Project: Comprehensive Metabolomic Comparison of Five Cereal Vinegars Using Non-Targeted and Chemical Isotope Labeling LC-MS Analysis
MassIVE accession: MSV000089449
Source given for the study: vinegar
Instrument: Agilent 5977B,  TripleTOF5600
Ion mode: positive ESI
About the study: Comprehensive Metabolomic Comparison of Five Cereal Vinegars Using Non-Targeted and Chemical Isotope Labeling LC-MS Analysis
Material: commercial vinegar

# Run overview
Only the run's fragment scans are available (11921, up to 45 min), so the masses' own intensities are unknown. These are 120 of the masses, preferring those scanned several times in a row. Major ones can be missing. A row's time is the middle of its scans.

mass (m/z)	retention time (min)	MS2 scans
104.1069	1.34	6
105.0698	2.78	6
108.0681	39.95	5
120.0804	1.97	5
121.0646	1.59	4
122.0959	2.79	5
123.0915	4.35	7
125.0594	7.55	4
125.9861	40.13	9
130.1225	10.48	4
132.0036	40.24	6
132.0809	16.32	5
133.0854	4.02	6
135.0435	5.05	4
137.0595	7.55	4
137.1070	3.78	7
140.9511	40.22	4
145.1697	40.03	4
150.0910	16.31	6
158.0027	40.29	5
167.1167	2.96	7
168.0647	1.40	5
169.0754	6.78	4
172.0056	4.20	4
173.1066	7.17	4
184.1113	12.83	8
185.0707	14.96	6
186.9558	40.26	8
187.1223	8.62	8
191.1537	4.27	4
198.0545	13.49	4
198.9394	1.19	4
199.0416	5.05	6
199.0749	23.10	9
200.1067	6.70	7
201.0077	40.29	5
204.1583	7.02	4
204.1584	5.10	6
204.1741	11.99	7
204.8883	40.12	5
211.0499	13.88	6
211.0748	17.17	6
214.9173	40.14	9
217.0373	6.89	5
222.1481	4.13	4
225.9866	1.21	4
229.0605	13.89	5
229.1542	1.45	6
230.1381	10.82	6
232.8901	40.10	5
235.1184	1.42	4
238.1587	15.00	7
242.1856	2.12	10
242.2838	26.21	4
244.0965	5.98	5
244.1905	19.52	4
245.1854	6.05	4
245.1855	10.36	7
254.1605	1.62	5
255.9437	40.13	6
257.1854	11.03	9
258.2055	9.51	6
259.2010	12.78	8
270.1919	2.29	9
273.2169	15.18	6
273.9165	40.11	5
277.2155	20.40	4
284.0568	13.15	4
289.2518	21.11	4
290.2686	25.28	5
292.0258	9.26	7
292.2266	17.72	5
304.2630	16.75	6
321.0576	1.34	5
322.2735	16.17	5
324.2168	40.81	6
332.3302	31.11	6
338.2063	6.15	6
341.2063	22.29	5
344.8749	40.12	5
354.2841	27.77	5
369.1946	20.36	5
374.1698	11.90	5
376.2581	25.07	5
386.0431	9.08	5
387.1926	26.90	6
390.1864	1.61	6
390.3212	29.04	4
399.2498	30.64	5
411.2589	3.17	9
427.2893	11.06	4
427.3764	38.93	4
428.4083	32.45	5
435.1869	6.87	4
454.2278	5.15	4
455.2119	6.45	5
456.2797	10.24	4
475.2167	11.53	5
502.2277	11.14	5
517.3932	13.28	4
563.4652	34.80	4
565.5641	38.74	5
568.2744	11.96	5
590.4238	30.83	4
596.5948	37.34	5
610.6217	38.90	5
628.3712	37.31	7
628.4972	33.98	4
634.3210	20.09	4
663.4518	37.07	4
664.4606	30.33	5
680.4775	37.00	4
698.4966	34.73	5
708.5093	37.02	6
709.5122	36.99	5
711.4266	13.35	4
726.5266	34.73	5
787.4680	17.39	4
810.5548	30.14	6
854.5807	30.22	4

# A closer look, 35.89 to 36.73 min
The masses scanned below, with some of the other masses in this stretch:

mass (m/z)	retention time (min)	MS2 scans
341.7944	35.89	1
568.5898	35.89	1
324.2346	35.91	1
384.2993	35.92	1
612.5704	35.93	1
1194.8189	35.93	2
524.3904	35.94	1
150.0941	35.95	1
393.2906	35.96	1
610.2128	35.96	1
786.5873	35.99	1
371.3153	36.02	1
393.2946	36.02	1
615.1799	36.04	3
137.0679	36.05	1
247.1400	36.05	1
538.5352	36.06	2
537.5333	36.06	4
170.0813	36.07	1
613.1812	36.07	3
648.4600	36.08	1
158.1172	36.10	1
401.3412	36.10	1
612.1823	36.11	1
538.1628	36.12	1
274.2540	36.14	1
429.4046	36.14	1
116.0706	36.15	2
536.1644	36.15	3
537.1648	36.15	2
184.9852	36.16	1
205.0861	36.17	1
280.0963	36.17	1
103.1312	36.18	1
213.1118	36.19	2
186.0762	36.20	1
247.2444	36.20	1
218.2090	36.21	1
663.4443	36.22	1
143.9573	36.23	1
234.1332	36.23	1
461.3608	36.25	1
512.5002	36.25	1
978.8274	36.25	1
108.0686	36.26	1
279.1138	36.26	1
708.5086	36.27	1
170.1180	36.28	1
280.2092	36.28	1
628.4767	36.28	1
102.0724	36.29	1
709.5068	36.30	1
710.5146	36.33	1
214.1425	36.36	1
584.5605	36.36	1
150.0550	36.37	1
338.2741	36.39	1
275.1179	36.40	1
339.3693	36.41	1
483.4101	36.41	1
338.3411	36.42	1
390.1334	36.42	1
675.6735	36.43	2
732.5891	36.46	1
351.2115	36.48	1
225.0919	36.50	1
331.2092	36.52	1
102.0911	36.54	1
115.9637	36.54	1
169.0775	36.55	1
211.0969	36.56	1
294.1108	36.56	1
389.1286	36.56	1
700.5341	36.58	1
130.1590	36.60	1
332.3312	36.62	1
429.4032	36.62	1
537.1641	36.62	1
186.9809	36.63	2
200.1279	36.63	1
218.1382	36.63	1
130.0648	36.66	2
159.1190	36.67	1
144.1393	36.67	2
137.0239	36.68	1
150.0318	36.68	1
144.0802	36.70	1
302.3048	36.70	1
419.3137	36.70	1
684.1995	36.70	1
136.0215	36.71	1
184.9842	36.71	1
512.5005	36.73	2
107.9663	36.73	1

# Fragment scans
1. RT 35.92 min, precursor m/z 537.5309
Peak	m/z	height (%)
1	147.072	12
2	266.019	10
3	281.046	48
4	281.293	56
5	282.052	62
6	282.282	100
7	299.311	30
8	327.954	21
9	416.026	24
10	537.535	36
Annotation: Best ion formula, uncertain: C34H69N2O2+. This scan alone may not settle the call.

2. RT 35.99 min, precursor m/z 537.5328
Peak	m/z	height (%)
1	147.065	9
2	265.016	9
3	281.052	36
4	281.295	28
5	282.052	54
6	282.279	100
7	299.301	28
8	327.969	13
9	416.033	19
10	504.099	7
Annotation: C34H69N2O2+; most likely C34H68N2O2 as [M+H]+. No structure assigned.

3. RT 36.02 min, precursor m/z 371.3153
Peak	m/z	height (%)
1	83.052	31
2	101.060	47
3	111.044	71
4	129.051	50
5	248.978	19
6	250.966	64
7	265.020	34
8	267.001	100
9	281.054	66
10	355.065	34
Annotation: Reads as siloxane background ion.

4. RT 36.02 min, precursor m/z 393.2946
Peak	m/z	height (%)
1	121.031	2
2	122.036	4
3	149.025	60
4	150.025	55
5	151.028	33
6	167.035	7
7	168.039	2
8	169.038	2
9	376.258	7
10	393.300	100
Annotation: Best ion formula, uncertain: C22H42NaO4+. Another ion of the same compound would help confirm this. Much of the strong signal is not assigned to this ion.

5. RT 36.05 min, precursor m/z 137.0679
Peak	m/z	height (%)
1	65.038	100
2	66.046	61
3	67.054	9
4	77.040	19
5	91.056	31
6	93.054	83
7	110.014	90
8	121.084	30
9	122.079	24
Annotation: Fragments with one fitting formula: 93.054 C3H9O3+, 67.054 C5H7+.

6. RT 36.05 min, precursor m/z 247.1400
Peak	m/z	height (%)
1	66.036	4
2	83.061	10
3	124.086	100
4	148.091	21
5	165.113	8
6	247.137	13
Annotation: Fragments with one fitting formula: 83.061 C4H7N2+. Ranked ion formulas (unconfirmed): C9H19N4O4+, score 0.16.

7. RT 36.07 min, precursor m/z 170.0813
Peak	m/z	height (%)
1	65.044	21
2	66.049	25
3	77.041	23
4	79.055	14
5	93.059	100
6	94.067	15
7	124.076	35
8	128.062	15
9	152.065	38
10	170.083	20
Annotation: C8H12NO3+; most likely C8H11NO3 as [M+H]+. No structure assigned.

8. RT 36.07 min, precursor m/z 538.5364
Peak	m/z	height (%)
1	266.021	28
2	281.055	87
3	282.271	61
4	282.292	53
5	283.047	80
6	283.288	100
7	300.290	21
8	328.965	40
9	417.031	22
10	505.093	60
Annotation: Best ion formula, uncertain: C34H69N2O2+. What was isolated is the M+1 isotope of that ion.

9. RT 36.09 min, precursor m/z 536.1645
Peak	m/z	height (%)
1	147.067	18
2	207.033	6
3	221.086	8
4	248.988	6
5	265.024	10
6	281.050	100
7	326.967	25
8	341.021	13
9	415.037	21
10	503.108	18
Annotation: Reads as siloxane background ion.

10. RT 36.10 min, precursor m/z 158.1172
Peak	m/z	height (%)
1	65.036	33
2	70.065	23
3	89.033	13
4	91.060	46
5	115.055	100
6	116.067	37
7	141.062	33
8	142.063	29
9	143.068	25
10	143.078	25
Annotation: Best ion formula, uncertain: C8H16NO2+. Much of the strong signal is not assigned to this ion.

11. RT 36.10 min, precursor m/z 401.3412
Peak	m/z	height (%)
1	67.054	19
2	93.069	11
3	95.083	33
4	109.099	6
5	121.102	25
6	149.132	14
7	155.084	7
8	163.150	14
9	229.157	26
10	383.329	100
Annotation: C27H45O2+; most likely C27H44O2 as [M+H]+. No structure assigned. Class: Steroids and steroid derivatives.
Peaks:
67.054 = C5H7+
121.102 = C9H13+
149.132 = C11H17+
383.329 = C27H43O+

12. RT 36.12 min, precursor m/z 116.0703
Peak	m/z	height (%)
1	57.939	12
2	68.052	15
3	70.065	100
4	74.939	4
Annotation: Likely Proline, O=C(O)C1CCCN1 or a close isomer (C5H9NO2, [M+H]+). Class: Carboxylic acids and derivatives.
Chance of each structure for C5H9NO2 [M+H]+:
44% Proline, O=C(O)C1CCCN1
56% none of these
Peaks:
70.065 = C4H8N+

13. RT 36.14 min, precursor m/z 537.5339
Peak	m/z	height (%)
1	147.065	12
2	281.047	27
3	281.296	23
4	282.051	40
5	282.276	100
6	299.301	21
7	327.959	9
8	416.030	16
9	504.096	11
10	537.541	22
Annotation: C34H69N2O2+; most likely C34H68N2O2 as [M+H]+. No structure assigned. Much of the strong signal is not assigned to this ion.

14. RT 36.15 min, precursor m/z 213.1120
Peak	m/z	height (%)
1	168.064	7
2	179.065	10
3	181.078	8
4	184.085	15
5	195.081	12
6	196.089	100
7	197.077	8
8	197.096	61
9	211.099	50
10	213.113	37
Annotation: C12H13N4+; most likely C12H12N4 as [M+H]+. No structure assigned.

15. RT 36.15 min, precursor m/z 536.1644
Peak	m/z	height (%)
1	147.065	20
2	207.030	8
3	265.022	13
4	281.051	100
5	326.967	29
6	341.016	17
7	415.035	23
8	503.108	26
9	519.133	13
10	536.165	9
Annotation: Reads as siloxane background ion.

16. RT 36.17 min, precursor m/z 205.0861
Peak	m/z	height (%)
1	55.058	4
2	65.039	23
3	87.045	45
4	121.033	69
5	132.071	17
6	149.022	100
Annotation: Likely Monobutyl phthalate, CCCCOC(=O)c1ccccc1C(=O)O (C12H14O4, [M+H-H2O]+). Class: Benzene and substituted derivatives.
Chance of each structure for C12H14O4 [M+H-H2O]+:
71% Monobutyl phthalate, CCCCOC(=O)c1ccccc1C(=O)O
12% Diethyl phthalate, CCOC(=O)c1ccccc1C(=O)OCC
17% none of these
Peaks:
65.039 = C5H5+
87.045 = C4H7O2+
149.022 = C8H5O3+

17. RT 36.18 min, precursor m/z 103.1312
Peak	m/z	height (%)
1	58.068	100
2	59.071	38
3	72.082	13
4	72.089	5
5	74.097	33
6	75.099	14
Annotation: Best ion formula, uncertain: C6H16N+. What was isolated is the M+1 isotope of that ion.

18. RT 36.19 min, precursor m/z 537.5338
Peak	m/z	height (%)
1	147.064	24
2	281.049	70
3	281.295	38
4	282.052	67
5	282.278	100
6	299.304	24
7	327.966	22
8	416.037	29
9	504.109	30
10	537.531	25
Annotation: C34H69N2O2+; most likely C34H68N2O2 as [M+H]+. No structure assigned.

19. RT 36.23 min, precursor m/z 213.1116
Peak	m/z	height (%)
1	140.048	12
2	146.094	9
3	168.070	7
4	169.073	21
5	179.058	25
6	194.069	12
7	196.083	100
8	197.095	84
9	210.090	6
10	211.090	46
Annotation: C12H13N4+; most likely C12H12N4 as [M+H]+. No structure assigned.

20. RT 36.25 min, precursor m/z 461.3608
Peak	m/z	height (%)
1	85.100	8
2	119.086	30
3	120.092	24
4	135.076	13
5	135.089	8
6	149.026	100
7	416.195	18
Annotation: Best ion formula, uncertain: C29H49O4+. The call may need more than this one scan. Much of the strong signal is not assigned to this ion.

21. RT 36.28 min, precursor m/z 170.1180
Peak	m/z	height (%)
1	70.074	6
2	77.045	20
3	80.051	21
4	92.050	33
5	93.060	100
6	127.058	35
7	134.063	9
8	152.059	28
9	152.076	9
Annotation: Best ion formula, uncertain: C9H16NO2+.

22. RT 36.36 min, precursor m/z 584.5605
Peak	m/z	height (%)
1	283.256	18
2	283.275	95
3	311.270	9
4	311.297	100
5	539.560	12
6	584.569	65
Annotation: Best ion formula, uncertain: C36H74NO4+.

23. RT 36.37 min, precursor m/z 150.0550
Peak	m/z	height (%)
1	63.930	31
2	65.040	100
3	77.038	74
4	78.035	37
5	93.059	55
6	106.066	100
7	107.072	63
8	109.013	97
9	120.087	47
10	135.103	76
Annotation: C8H8NO2+; most likely C8H7NO2 as [M+H]+. No structure assigned.

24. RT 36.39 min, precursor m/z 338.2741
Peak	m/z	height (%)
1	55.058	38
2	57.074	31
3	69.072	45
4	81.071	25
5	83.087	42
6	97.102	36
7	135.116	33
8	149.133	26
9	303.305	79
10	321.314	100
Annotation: Fragments with one fitting formula: 97.102 C7H13+, 81.071 C6H9+.

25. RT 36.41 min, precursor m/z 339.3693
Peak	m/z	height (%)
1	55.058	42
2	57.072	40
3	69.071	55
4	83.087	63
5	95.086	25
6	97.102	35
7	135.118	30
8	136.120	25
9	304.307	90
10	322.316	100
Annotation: Fragments with one fitting formula: 135.118 C10H15+, 97.102 C7H13+, 95.086 C7H11+.

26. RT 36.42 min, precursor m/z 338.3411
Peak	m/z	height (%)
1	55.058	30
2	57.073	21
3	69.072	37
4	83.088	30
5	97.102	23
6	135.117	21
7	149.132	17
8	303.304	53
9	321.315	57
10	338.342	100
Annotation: C22H44NO+; most likely C22H43NO as [M+H]+. No structure assigned. Class: Fatty Acyls.
Peaks:
97.102 = C7H13+
135.117 = C10H15+
149.132 = C11H17+
303.304 = C22H39+
321.315 = C22H41O+
338.342 = C22H44NO+ (precursor)

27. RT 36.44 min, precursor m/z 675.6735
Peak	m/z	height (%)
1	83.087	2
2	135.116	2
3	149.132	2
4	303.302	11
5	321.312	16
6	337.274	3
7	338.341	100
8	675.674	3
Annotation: Comes out with scan 26, and the two masses fit one molecule, C22H43NO, as [M+H]+ there and [2M+H]+ here. The ion is then C44H87N2O2+.
Peaks:
303.302 = C17H39N2O2+
338.341 = C22H44NO+
675.674 = C44H87N2O2+ (precursor)

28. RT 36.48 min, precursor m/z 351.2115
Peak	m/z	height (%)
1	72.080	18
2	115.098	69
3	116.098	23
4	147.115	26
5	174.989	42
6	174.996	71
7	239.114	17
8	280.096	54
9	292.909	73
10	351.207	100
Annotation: Fragments with one fitting formula: 72.080 C4H10N+.

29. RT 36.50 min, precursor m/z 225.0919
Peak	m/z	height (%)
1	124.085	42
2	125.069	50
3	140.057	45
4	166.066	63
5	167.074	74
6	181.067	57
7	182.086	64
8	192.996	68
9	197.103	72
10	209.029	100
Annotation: Unassigned.

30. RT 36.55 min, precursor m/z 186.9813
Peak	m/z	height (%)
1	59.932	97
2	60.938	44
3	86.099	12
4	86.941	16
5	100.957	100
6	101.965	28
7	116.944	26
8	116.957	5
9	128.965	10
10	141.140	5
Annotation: Reads as inorganic or metal-containing ion.

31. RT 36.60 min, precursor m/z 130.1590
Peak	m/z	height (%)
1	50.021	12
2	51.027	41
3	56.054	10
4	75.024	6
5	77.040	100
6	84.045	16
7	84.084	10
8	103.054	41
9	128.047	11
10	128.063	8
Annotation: Ion formula C8H20N+; adduct and structure open.

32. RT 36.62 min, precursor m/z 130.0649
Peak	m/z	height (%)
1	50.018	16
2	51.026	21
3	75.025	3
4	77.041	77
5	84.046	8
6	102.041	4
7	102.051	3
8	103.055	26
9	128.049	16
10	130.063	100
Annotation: Quinoline, C9H7N, [M+H]+, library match (level 2). SMILES c1ccc2ncccc2c1. Compound class: Organoheterocyclic compounds / Quinolines and derivatives.
Peaks:
103.055 = C8H7+

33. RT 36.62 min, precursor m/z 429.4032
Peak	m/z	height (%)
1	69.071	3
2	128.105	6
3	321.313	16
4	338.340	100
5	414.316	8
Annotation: Precursor loses C3H9NO2 to 338.340. Ranked ion formulas (unconfirmed): C25H53N2O3+, score 0.59. If right, neutral C25H52N2O3, [M+H]+. Assuming C25H53N2O3+: assigned product ions: 338.340 C22H44NO+, 321.313 C22H41O+.

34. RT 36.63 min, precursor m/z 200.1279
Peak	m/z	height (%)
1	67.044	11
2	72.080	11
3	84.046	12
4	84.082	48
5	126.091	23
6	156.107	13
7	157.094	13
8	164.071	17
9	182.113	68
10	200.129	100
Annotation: Ion formula C10H18NO3+; adduct and structure open. Another ion of the same compound would help confirm this.

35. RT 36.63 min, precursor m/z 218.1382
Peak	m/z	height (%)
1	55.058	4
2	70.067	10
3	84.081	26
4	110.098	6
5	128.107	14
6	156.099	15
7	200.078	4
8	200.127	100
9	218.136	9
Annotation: Ion formula C10H20NO4+; adduct and structure open.
Peaks:
84.081 = C5H10N+
110.098 = C7H12N+
128.107 = C7H14NO+
200.127 = C10H18NO3+
218.136 = C10H20NO4+ (precursor)

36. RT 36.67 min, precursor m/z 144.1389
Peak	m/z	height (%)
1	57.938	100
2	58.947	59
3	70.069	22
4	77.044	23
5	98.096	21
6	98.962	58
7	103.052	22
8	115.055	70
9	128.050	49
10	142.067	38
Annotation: Fragments with one fitting formula: 98.096 C6H12N+.

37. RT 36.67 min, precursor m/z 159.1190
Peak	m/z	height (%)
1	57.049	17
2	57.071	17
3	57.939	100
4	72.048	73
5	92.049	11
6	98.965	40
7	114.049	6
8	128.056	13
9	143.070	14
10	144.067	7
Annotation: Unknown.

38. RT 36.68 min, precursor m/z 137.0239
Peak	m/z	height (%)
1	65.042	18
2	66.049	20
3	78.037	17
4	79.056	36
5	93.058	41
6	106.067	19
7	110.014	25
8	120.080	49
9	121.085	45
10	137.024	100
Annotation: Precursor loses HCN to 110.014.

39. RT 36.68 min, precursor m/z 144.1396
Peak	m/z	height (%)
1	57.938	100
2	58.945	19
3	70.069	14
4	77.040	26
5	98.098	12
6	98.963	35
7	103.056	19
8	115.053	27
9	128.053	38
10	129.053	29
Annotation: Precursor loses C2H6O to 98.098.

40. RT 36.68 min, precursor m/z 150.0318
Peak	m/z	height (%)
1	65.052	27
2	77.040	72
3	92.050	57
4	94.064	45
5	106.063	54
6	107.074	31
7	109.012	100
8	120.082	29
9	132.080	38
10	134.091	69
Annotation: Fragments with one fitting formula: 77.040 C6H5+.

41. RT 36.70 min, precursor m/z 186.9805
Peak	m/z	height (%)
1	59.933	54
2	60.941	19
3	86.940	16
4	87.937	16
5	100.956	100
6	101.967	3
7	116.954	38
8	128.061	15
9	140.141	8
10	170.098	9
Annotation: Reads as inorganic or metal-containing ion.

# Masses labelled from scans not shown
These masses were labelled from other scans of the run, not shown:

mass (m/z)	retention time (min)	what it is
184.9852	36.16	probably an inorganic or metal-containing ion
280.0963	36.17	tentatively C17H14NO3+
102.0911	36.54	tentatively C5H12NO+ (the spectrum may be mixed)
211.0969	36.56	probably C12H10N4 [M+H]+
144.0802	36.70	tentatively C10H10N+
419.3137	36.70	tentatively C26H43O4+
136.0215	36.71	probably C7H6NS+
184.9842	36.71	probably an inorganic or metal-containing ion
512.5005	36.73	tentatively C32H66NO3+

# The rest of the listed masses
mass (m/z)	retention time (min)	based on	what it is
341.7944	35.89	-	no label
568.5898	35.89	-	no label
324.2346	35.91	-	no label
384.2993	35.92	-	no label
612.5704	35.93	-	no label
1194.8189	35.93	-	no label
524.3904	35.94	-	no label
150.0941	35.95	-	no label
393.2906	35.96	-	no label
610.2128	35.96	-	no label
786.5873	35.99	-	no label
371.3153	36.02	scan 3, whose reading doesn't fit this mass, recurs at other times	no label (perhaps background, or a peak's tail)
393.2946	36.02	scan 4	tentatively C22H42NaO4+ (the spectrum may be mixed)
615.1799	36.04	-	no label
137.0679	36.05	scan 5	no label
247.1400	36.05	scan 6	no label
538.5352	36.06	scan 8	perhaps an isotope peak of C34H69N2O2+
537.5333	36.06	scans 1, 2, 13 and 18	probably C34H68N2O2 [M+H]+
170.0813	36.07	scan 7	probably C8H11NO3 [M+H]+
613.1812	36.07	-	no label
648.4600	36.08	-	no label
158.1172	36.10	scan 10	tentatively C8H16NO2+ (the spectrum may be mixed)
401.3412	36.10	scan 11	probably C27H44O2 [M+H]+
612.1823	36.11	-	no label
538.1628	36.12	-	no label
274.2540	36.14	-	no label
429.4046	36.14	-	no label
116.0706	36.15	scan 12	likely Proline or an isomer, C5H9NO2 [M+H]+
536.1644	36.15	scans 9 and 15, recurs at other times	probably a siloxane background ion (perhaps background, or a peak's tail)
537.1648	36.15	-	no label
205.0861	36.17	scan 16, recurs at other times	likely Monobutyl phthalate, C12H14O4 [M+H-H2O]+, usually a lab contaminant (perhaps background, or a peak's tail)
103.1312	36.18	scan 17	perhaps an isotope peak of C6H16N+
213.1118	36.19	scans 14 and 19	probably C12H12N4 [M+H]+
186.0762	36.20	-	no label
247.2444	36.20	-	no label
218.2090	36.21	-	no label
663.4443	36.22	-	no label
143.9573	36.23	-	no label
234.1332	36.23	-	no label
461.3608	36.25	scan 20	tentatively C29H49O4+ (the spectrum may be mixed)
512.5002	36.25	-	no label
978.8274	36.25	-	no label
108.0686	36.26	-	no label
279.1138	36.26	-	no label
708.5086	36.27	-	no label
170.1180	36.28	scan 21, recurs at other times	tentatively C9H16NO2+ (perhaps background, or a peak's tail)
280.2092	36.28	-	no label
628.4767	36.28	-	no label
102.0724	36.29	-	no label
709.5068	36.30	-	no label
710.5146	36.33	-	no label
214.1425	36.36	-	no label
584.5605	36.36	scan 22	tentatively C36H74NO4+
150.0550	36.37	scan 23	probably C8H7NO2 [M+H]+
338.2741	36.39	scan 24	no label
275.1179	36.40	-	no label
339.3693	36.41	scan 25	no label
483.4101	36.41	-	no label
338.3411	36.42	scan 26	probably C22H43NO [M+H]+
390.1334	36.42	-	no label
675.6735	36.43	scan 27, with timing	probably [2M+H]+ of the molecule that gives 338.3411 (C22H43NO)
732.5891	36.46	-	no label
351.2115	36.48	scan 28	no label
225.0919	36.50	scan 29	no label
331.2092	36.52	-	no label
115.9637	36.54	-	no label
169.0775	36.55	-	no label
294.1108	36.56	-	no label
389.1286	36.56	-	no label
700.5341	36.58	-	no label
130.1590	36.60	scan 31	probably C8H20N+
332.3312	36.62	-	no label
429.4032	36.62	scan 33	no label
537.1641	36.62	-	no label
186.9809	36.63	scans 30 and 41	probably an inorganic or metal-containing ion
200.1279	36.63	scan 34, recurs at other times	probably C10H18NO3+ (perhaps background, or a peak's tail)
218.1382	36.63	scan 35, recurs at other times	C10H20NO4+ (perhaps background, or a peak's tail)
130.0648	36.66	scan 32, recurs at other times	putatively Quinoline, C9H7N [M+H]+ (perhaps background, or a peak's tail)
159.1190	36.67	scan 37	no label
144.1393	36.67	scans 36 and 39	no label
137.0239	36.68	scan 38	no label
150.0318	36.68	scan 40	no label
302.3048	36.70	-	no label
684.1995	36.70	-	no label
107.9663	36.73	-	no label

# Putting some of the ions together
- At 36.42 min, 2 masses probably come from one molecule, C22H43NO: 338.3411 [M+H]+ and 675.6735 [2M+H]+.